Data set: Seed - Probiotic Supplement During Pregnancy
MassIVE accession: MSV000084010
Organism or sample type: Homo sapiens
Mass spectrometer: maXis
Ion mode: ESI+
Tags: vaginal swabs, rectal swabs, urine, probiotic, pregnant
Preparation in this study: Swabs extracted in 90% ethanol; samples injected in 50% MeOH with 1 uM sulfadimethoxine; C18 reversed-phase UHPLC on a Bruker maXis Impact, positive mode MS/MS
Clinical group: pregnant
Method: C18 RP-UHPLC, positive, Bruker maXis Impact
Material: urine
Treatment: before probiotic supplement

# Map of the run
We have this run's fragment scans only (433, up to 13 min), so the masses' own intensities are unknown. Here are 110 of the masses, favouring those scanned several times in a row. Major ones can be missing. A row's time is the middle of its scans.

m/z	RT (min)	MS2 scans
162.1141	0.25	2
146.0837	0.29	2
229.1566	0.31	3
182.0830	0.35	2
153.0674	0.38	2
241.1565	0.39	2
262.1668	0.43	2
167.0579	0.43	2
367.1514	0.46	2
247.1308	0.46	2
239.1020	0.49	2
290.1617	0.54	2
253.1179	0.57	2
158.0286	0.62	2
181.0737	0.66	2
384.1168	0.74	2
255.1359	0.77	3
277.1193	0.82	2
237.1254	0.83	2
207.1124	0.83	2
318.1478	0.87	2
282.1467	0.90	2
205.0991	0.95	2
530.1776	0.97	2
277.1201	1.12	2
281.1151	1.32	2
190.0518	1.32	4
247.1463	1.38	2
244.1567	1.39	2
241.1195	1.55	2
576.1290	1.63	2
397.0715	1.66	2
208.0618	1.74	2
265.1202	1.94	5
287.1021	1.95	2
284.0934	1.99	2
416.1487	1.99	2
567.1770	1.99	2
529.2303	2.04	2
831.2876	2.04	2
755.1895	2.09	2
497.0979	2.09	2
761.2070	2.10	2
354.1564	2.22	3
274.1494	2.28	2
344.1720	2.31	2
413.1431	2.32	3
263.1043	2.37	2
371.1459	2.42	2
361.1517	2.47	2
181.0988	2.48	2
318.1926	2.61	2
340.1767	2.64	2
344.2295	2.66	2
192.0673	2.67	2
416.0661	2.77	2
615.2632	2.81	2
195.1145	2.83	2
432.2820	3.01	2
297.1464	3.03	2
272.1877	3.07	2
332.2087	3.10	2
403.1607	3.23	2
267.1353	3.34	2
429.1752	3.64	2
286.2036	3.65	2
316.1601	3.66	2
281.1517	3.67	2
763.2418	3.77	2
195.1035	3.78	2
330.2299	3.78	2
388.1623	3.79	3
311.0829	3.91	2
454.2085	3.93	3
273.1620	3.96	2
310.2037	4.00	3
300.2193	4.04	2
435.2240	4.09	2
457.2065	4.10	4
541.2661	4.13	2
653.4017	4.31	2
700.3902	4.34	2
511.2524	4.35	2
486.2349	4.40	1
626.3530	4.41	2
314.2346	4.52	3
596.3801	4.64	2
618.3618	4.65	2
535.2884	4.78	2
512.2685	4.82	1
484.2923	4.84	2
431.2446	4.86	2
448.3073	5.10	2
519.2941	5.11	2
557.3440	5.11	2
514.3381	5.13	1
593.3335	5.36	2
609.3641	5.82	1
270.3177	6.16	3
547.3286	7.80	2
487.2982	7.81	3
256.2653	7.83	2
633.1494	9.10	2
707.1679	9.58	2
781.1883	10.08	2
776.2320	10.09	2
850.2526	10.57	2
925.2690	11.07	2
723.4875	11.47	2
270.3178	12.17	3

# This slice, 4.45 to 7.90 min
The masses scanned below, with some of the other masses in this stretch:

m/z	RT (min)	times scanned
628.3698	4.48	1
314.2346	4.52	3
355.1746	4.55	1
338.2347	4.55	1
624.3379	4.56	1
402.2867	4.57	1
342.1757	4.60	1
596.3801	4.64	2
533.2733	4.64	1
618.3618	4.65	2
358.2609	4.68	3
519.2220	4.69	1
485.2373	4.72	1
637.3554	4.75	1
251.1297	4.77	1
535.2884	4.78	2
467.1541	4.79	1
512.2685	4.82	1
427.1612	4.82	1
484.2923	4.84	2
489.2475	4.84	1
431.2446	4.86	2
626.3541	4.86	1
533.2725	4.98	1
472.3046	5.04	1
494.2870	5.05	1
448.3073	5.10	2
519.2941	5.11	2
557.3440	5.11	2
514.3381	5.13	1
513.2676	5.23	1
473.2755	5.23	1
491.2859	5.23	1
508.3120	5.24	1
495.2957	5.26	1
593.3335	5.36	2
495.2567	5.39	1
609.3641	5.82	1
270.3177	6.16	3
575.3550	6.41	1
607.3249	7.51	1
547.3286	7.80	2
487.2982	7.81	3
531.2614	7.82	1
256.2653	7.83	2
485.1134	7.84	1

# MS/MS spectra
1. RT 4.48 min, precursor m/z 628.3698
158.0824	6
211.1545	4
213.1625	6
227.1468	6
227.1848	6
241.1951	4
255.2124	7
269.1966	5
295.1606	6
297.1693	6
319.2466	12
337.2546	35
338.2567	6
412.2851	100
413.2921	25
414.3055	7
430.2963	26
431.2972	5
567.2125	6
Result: The ion is C32H54NO11+. (p = 0.99). Likely class: Steroids and steroid derivatives.
Peak formulas, by exact mass:
- 158.0824 C7H12NO3+
- 227.1468 C16H19O+
- 255.2124 C19H27+
- 319.2466 C24H31+
- 337.2546 C24H33O+
- 412.2851 C23H40O6+•
- 413.2921 C23H41O6+
- 414.3055 C26H40NO3+

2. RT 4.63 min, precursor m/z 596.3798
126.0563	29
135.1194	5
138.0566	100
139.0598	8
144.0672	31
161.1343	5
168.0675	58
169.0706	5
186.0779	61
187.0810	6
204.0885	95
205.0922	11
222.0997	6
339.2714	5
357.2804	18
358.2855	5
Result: Tentatively CC(=O)NC1C(OC2CC3C4CCC(C(C)CCC(=O)O)C4(C)CCC3C3(C)CCC(O)CC23)OC(CO)C(O)C1O or a related isomer (C32H53NO9, [M+H]+). (p = 0.52). Likely class: Steroids and steroid derivatives.
Candidates for C32H53NO9 [M+H]+, with the chance of each:
- 0.11 CC(=O)NC1C(OC2CC3C4CCC(C(C)CCC(=O)O)C4(C)CCC3C3(C)CCC(O)CC23)OC(CO)C(O)C1O
- 0.08 CC(=O)NC1C(OC2CCC3(C)C(C2)CC(O)C2C3CCC3(C)C(C(C)CCC(=O)O)CCC23)OC(CO)C(O)C1O
- 0.05 CC(=O)NC1C(OC2CC3CC(O)CCC3(C)C3CCC4(C)C(C(C)CCC(=O)O)CCC4C23)OC(CO)C(O)C1O
- 0.05 CC(=O)NC1C(OC2CCC3(C)C(CCC4C3CC(O)C3(C)C(C(C)CCC(=O)O)CCC43)C2)OC(CO)C(O)C1O
- 0.04 CC(=O)NC1C(OC2CCC3(C)C(C2)C(O)CC2C4CCC(C(C)CCC(=O)O)C4(C)CCC23)OC(CO)C(O)C1O
- 0.67 other
Peak formulas, by exact mass:
- 126.0563 C6H8NO2+
- 138.0566 C7H8NO2+
- 144.0672 C6H10NO3+
- 161.1343 C12H17+
- 168.0675 C8H10NO3+
- 186.0779 C8H12NO4+
- 204.0885 C8H14NO5+
- 222.0997 C8H16NO6+
- 339.2714 C24H35O+
- 357.2804 C24H37O2+

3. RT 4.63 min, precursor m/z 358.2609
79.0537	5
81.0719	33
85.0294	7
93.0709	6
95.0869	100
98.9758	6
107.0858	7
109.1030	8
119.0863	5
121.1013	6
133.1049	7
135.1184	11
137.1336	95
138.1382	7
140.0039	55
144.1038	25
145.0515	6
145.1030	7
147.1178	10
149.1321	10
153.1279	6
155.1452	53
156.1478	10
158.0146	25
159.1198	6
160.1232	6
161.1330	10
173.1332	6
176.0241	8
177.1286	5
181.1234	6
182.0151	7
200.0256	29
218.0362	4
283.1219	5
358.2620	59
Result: A weak lead: CAR 12:1;O, C19H35NO5, [M+H]+. A better scan would help confirm this. (p = 0.56).
Peak formulas, by exact mass:
- 81.0719 C6H9+
- 85.0294 C4H5O2+
- 93.0709 C7H9+
- 95.0869 C7H11+
- 107.0858 C8H11+
- 109.1030 C8H13+
- 119.0863 C9H11+
- 121.1013 C9H13+
- 135.1184 C10H15+
- 137.1336 C10H17+
- 144.1038 C7H14NO2+
- 145.0515 C6H9O4+
- 145.1030 C11H13+
- 147.1178 C11H15+
- 153.1279 C10H17O+
- 155.1452 C10H19O+
- 161.1330 C12H17+
- 173.1332 C13H17+
- 177.1286 C12H17O+
- 181.1234 C11H17O2+
- 358.2620 C19H36NO5+ (precursor)

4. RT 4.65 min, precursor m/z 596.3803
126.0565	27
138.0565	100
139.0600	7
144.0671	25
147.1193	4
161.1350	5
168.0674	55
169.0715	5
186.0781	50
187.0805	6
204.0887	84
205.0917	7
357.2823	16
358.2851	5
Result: Tentatively CC(=O)NC1C(OC2CC3C4CCC(C(C)CCC(=O)O)C4(C)CCC3C3(C)CCC(O)CC23)OC(CO)C(O)C1O or a related isomer (C32H53NO9, [M+H]+). (p = 0.52). Likely class: Steroids and steroid derivatives.
Candidates for C32H53NO9 [M+H]+, with the chance of each:
- 0.11 CC(=O)NC1C(OC2CC3C4CCC(C(C)CCC(=O)O)C4(C)CCC3C3(C)CCC(O)CC23)OC(CO)C(O)C1O
- 0.08 CC(=O)NC1C(OC2CCC3(C)C(C2)CC(O)C2C3CCC3(C)C(C(C)CCC(=O)O)CCC23)OC(CO)C(O)C1O
- 0.05 CC(=O)NC1C(OC2CC3CC(O)CCC3(C)C3CCC4(C)C(C(C)CCC(=O)O)CCC4C23)OC(CO)C(O)C1O
- 0.05 CC(=O)NC1C(OC2CCC3(C)C(CCC4C3CC(O)C3(C)C(C(C)CCC(=O)O)CCC43)C2)OC(CO)C(O)C1O
- 0.04 CC(=O)NC1C(OC2CCC3(C)C(C2)C(O)CC2C4CCC(C(C)CCC(=O)O)C4(C)CCC23)OC(CO)C(O)C1O
- 0.67 other
Peak formulas, by exact mass:
- 126.0565 C6H8NO2+
- 138.0565 C7H8NO2+
- 144.0671 C6H10NO3+
- 147.1193 C11H15+
- 161.1350 C12H17+
- 168.0674 C8H10NO3+
- 186.0781 C8H12NO4+
- 204.0887 C8H14NO5+
- 357.2823 C24H37O2+

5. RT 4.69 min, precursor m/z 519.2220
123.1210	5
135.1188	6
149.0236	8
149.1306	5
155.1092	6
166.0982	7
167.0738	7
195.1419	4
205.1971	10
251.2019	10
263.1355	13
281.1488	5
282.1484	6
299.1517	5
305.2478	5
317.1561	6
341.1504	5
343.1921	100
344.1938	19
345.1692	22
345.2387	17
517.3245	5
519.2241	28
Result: The ion is C25H36NaO10+. (p = 0.92).
Candidates for C25H36O10 [M+Na]+, with the chance of each:
- 0.07 Atractyligenin 2-glucuronide, C=C1C2CCC3C4(C)CC(OC5OC(C(=O)O)C(O)C(O)C5O)CC(C(=O)O)C4CCC3(C2)C1O
- 0.05 alpha-CMBHC glucuronide, Cc1c(C)c2c(c(C)c1OC1OC(C(=O)O)C(O)C(O)C1O)CCC(C)(CCCC(C)C(=O)O)O2
- 0.88 other
Peak formulas, by exact mass:
- 135.1188 C10H15+
- 155.1092 C9H15O2+
- 205.1971 C15H25+
- 299.1517 C15H23O6+
- 317.1561 C22H21O2+
- 343.1921 C19H28NaO4+
- 345.1692 C18H26NaO5+
- 519.2241 C25H36NaO10+ (precursor)

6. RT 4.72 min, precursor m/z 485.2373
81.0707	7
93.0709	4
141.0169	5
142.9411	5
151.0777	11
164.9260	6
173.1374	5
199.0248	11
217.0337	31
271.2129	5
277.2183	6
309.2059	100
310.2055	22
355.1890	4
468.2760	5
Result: Likely formula C22H38O10 ([M+Na]+, ion C22H38NaO10+). (p = 0.86).
Peak formulas, by exact mass:
- 81.0707 C6H9+
- 93.0709 C7H9+
- 141.0169 C4H6NaO4+
- 151.0777 C9H11O2+
- 199.0248 C8H7O6+
- 217.0337 C6H10NaO7+
- 309.2059 C16H30NaO4+

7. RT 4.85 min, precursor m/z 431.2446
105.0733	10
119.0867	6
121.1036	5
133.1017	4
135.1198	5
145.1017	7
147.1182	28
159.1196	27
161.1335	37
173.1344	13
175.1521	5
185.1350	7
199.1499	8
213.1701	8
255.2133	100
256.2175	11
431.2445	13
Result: Likely Androsterone glucuronide, CC12CCC3C(CCC4CC(OC5OC(C(=O)O)C(O)C(O)C5O)CCC43C)C1CCC2=O or a close isomer (C25H38O8, [M+H-2H2O]+). (p = 0.81). Likely class: Steroids and steroid derivatives.
Peak formulas, by exact mass:
- 119.0867 C9H11+
- 133.1017 C10H13+
- 145.1017 C11H13+
- 147.1182 C11H15+
- 159.1196 C12H15+
- 161.1335 C12H17+
- 173.1344 C13H17+
- 185.1350 C14H17+
- 199.1499 C15H19+
- 255.2133 C19H27+
- 431.2445 C25H35O6+ (precursor)

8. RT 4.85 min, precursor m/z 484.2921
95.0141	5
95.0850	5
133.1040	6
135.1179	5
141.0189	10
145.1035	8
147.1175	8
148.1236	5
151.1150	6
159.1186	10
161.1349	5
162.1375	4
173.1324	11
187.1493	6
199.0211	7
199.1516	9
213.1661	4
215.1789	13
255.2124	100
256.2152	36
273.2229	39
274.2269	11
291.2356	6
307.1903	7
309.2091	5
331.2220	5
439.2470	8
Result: Comes out with scan 7, and together they fit one molecule, C25H38O8, as [M+H-2H2O]+ there and [M+NH4]+ here. Likely Androsterone glucuronide, CC12CCC3C(CCC4CC(OC5OC(C(=O)O)C(O)C(O)C5O)CCC43C)C1CCC2=O or a close isomer (C25H38O8, [M+NH4]+). (p = 0.73).
Peak formulas, by exact mass:
- 95.0141 C5H3O2+
- 135.1179 C10H15+
- 141.0189 C6H5O4+
- 145.1035 C11H13+
- 147.1175 C11H15+
- 159.1186 C12H15+
- 161.1349 C12H17+
- 187.1493 C14H19+
- 213.1661 C16H21+
- 255.2124 C19H27+
- 273.2229 C19H29O+
- 291.2356 C19H31O2+
- 309.2091 C18H29O4+

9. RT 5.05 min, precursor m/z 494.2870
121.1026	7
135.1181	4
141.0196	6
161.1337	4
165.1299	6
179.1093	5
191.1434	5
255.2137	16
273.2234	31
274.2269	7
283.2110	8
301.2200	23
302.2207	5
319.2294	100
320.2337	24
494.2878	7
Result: Low-mass fragments fit 165.1299 C11H17O+, 121.1026 C9H13+.

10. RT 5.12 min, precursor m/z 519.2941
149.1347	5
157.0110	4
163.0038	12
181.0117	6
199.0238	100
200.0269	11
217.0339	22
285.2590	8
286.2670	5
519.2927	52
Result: Tentative formulas, best first: C28H43N2O5S+ 0.14.

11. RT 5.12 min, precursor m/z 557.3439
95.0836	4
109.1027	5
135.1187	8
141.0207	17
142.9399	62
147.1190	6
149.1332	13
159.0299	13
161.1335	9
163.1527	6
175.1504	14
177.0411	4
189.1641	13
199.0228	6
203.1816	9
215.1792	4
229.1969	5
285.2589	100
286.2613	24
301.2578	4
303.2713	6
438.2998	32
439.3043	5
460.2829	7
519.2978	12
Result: Likely formula C28H45NO9 ([M+NH4]+, ion C28H49N2O9+). A better scan would help confirm this. (p = 0.71).
Peak formulas, by exact mass:
- 109.1027 C8H13+
- 135.1187 C10H15+
- 141.0207 C6H5O4+
- 147.1190 C11H15+
- 149.1332 C11H17+
- 159.0299 C6H7O5+
- 161.1335 C12H17+
- 175.1504 C13H19+
- 177.0411 C6H9O6+
- 199.0228 C3H7N2O8+
- 203.1816 C15H23+
- 229.1969 C17H25+
- 285.2589 C21H33+
- 301.2578 C21H33O+
- 303.2713 C21H35O+

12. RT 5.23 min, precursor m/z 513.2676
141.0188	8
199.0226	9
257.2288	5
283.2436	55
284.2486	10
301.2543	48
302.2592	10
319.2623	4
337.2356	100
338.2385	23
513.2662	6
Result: Likely formula C24H42O10 ([M+Na]+, ion C24H42NaO10+). A better scan would help confirm this. (p = 0.82).
Candidates for C24H42O10 [M+Na]+, with the chance of each:
- 0.06 12-O-Glucuronoside-13-hydroxyoctadec-9Z-enoate, CCCCCC(OC1OC(C(=O)O)C(O)C(O)C1O)C(O)CC=CCCCCCCCC(=O)O
- 0.06 10-Hydroxy-octadec-12Z-enoate-9-glucuronide, CCCCCC=CCC(O)C(CCCCCCCC(=O)O)OC1OC(C(=O)O)C(O)C(O)C1O
- 0.05 9-Hydroxy-10-O-glucuronoside-12Z-octadecenoate, CCCCCC=CCC(OC1OC(C(=O)O)C(O)C(O)C1O)C(O)CCCCCCCC(=O)O
- 0.03 12-Hydroxy-13-O-glucuronoside-octadec-9Z-enoate, CCCCCC(O)C(CC=CCCCCCCCC(=O)O)OC1OC(C(=O)O)C(O)C(O)C1O
- 0.80 other
Peak formulas, by exact mass:
- 141.0188 C6H5O4+
- 199.0226 C6H8NaO6+
- 257.2288 C19H29+
- 319.2623 C19H36NaO2+
- 337.2356 C18H34NaO4+
- 513.2662 C24H42NaO10+ (precursor)

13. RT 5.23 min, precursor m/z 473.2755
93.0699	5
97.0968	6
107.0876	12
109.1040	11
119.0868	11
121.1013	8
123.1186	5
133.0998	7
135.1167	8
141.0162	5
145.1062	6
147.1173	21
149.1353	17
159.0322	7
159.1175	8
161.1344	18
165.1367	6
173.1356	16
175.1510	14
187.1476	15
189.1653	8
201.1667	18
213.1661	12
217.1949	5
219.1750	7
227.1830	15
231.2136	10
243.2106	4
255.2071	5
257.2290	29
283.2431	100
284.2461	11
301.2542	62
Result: Comes out with scan 12, and the two masses fit one molecule, C24H42O10, as [M+Na]+ there and [M+H-H2O]+ here. From this scan alone: Low-mass fragments fit 161.1344 C12H17+, 119.0868 C9H11+, 107.0876 C8H11+.

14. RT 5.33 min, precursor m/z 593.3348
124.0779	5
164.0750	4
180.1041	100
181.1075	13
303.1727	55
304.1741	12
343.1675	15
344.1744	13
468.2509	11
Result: Tentatively Urobilinogen, CCC1=C(C)C(Cc2[nH]c(Cc3[nH]c(CC4NC(=O)C(C)=C4CC)c(C)c3CCC(=O)O)c(CCC(=O)O)c2C)NC1=O (C33H44N4O6, [M+H]+). (p = 0.65). Likely class: Tetrapyrroles and derivatives.
Candidates for C33H44N4O6 [M+H]+, with the chance of each:
- 0.65 Urobilinogen, CCC1=C(C)C(Cc2[nH]c(Cc3[nH]c(CC4NC(=O)C(C)=C4CC)c(C)c3CCC(=O)O)c(CCC(=O)O)c2C)NC1=O
- 0.06 CCC1=C(C)C(Cc2[nH]c(Cc3[nH]c(CC4NC(=O)C(CC)=C4C)c(C)c3CCC(=O)O)c(CCC(=O)O)c2C)NC1=O
- 0.29 other
Peak formulas, by exact mass:
- 124.0779 C7H10NO+
- 180.1041 C10H14NO2+
- 303.1727 C17H23N2O3+
- 343.1675 C19H23N2O4+
- 468.2509 C26H34N3O5+

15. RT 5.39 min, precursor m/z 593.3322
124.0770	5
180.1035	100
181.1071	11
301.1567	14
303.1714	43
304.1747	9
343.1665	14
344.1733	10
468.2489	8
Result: Likely formula C33H44N4O6 ([M+H]+, ion C33H45N4O6+). (p = 0.99).
Candidates for C33H44N4O6 [M+H]+, with the chance of each:
- 0.47 Urobilinogen, CCC1=C(C)C(Cc2[nH]c(Cc3[nH]c(CC4NC(=O)C(C)=C4CC)c(C)c3CCC(=O)O)c(CCC(=O)O)c2C)NC1=O
- 0.14 CCC1=C(C)C(Cc2[nH]c(Cc3[nH]c(CC4NC(=O)C(CC)=C4C)c(C)c3CCC(=O)O)c(CCC(=O)O)c2C)NC1=O
- 0.39 other
Peak formulas, by exact mass:
- 124.0770 C7H10NO+
- 180.1035 C10H14NO2+
- 301.1567 C17H21N2O3+

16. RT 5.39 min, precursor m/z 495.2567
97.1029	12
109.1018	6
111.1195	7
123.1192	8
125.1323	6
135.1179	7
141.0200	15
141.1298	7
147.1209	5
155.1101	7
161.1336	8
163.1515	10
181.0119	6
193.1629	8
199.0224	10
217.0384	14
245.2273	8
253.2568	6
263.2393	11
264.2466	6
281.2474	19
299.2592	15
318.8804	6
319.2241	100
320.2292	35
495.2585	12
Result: Precursor loses C6H8O6 to 319.2241. Low-mass fragments fit 161.1336 C12H17+, 141.1298 C9H17O+, 135.1179 C10H15+, 123.1192 C9H15+, 109.1018 C8H13+, 97.1029 C7H13+.

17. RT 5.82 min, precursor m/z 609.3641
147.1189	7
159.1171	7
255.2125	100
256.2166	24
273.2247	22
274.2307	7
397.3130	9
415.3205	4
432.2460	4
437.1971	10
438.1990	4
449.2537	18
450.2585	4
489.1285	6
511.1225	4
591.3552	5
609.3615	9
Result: Likely formula C33H52O10 ([M+H]+, ion C33H53O10+). (p = 0.96).
Peak formulas, by exact mass:
- 147.1189 C11H15+
- 255.2125 C19H27+
- 273.2247 C19H29O+
- 397.3130 C27H41O2+
- 591.3552 C33H51O9+

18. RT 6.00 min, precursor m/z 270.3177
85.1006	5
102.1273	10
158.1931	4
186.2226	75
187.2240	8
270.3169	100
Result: The ion is C18H40N+. (p = 0.98). Likely class: Organonitrogen compounds. A better scan would help confirm this.
Peak formulas, by exact mass:
- 186.2226 C12H28N+
- 270.3169 C18H40N+ (precursor)

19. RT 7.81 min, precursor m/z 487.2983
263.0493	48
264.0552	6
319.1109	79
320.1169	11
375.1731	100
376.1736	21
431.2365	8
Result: Tentatively CC(C)(C)c1cc2c(c(C(C)(C)C)c1)OP(=O)(O)Oc1c(cc(C(C)(C)C)cc1C(C)(C)C)C2 (C29H43O4P, [M+H]+). (p = 0.53).
Candidates for C29H43O4P [M+H]+, with the chance of each:
- 0.53 CC(C)(C)c1cc2c(c(C(C)(C)C)c1)OP(=O)(O)Oc1c(cc(C(C)(C)C)cc1C(C)(C)C)C2
- 0.04 CC(C)(C)c1ccc2c(C(C)(C)C)c1Cc1c(C(C)(C)C)ccc(c1C(C)(C)C)OP(=O)(O)O2
- 0.04 COP1(=O)Oc2c(cc(C(C)(C)C)cc2C(C)(C)C)-c2cc(C(C)(C)C)cc(C(C)(C)C)c2O1
- 0.04 CC(C)(C)c1cc2c(c(C(C)(C)C)c1)Cc1c(cc(C(C)(C)C)cc1C(C)(C)C)OP(=O)(O)O2
- 0.35 other
Peak formulas, by exact mass:
- 263.0493 C13H12O4P+
- 319.1109 C17H20O4P+
- 375.1731 C21H28O4P+
- 431.2365 C25H36O4P+

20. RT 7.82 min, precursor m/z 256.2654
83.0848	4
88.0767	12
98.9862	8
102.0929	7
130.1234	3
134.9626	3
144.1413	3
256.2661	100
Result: Likely formula C16H33NO ([M+H]+, ion C16H34NO+). (p = 0.98).
Candidates for C16H33NO [M+H]+, with the chance of each:
- 0.30 Palmitamide, CCCCCCCCCCCCCCCC(N)=O
- 0.70 other
Peak formulas, by exact mass:
- 88.0767 C4H10NO+
- 102.0929 C5H12NO+
- 130.1234 C7H16NO+
- 256.2661 C16H34NO+ (precursor)

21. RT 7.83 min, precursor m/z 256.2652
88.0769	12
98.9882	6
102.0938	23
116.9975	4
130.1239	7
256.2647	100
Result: The ion is C16H34NO+. A better scan would help confirm this.

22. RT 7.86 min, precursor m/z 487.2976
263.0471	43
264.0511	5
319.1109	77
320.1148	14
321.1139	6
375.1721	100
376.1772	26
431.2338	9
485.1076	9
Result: Tentative composition C29H44O4P+. A better scan would help confirm this.

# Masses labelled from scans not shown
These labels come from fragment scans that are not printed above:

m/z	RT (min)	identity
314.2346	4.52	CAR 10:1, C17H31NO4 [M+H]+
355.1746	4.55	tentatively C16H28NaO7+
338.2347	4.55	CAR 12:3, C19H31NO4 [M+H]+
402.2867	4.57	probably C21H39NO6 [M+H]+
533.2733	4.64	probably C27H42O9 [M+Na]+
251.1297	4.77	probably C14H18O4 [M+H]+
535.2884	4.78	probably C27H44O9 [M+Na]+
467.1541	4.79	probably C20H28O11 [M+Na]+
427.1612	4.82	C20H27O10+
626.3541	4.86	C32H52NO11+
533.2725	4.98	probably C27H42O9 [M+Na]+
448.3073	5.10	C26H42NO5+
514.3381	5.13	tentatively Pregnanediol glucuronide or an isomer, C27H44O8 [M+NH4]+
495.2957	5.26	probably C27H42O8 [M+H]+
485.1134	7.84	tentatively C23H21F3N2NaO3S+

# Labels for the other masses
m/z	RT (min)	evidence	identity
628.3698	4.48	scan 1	C32H54NO11+
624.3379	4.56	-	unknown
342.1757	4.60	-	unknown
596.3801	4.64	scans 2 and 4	tentatively CC(=O)NC1C(OC2CC3C4CCC(C(C)CCC(=O)O)C4(C)CCC3C3(C)CCC(O)CC23)OC(CO)C(O)C1O or an isomer, C32H53NO9 [M+H]+
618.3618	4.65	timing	probably [M+Na]+ of the molecule that gives 596.3801 (C32H53NO9)
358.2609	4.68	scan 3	tentatively CAR 12:1;O, C19H35NO5 [M+H]+
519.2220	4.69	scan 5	C25H36NaO10+
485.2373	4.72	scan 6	probably C22H38O10 [M+Na]+
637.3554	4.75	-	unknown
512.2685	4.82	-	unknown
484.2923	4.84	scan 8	likely Androsterone glucuronide or an isomer, C25H38O8 [M+NH4]+
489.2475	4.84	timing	probably [M+Na]+ of the molecule that gives 484.2923 (likely Androsterone glucuronide or an isomer)
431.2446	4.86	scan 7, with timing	probably [M+H-2H2O]+ of the molecule that gives 484.2923 (likely Androsterone glucuronide or an isomer)
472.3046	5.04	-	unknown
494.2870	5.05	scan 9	unknown
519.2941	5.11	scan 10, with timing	probably [M+Na]+ of the molecule that gives 514.3381 (tentatively Pregnanediol glucuronide or an isomer)
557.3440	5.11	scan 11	probably C28H45NO9 [M+NH4]+
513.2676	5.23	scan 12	probably C24H42O10 [M+Na]+
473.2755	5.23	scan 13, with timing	probably [M+H-H2O]+ of the molecule that gives 513.2676 (C24H42O10)
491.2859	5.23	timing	probably [M+H]+ of the molecule that gives 513.2676 (C24H42O10)
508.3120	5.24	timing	probably [M+NH4]+ of the molecule that gives 513.2676 (C24H42O10)
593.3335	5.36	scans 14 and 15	tentatively Urobilinogen, C33H44N4O6 [M+H]+
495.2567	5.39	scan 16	unknown
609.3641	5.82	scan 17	probably C33H52O10 [M+H]+
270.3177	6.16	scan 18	probably C18H40N+
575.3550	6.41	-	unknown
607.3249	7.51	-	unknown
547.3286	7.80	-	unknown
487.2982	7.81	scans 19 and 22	tentatively CC(C)(C)c1cc2c(c(C(C)(C)C)c1)OP(=O)(O)Oc1c(cc(C(C)(C)C)cc1C(C)(C)C)C2, C29H43O4P [M+H]+, usually a lab contaminant
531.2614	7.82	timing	probably [M+2Na-H]+ of the molecule that gives 487.2982 (C29H43O4P), usually a lab contaminant
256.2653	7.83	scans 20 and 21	probably C16H33NO [M+H]+

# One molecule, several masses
- At 4.64 min, 2 masses probably come from one molecule, tentatively CC(=O)NC1C(OC2CC3C4CCC(C(C)CCC(=O)O)C4(C)CCC3C3(C)CCC(O)CC23)OC(CO)C(O)C1O or an isomer (C32H53NO9): 596.3801 [M+H]+ and 618.3618 [M+Na]+.
- At 4.84 min, 3 masses probably come from one molecule, likely Androsterone glucuronide or an isomer (C25H38O8): 484.2923 [M+NH4]+, 489.2475 [M+Na]+ and 431.2446 [M+H-2H2O]+.
- At 5.13 min, 2 masses probably come from one molecule, tentatively Pregnanediol glucuronide or an isomer (C27H44O8): 514.3381 [M+NH4]+ and 519.2941 [M+Na]+.
- At 5.23 min, 4 masses probably come from one molecule, C24H42O10: 513.2676 [M+Na]+, 491.2859 [M+H]+, 508.3120 [M+NH4]+ and 473.2755 [M+H-H2O]+.
- At 7.81 min, 2 masses probably come from one molecule, tentatively CC(C)(C)c1cc2c(c(C(C)(C)C)c1)OP(=O)(O)Oc1c(cc(C(C)(C)C)cc1C(C)(C)C)C2 (C29H43O4P), usually a lab contaminant: 487.2982 [M+H]+ and 531.2614 [M+2Na-H]+.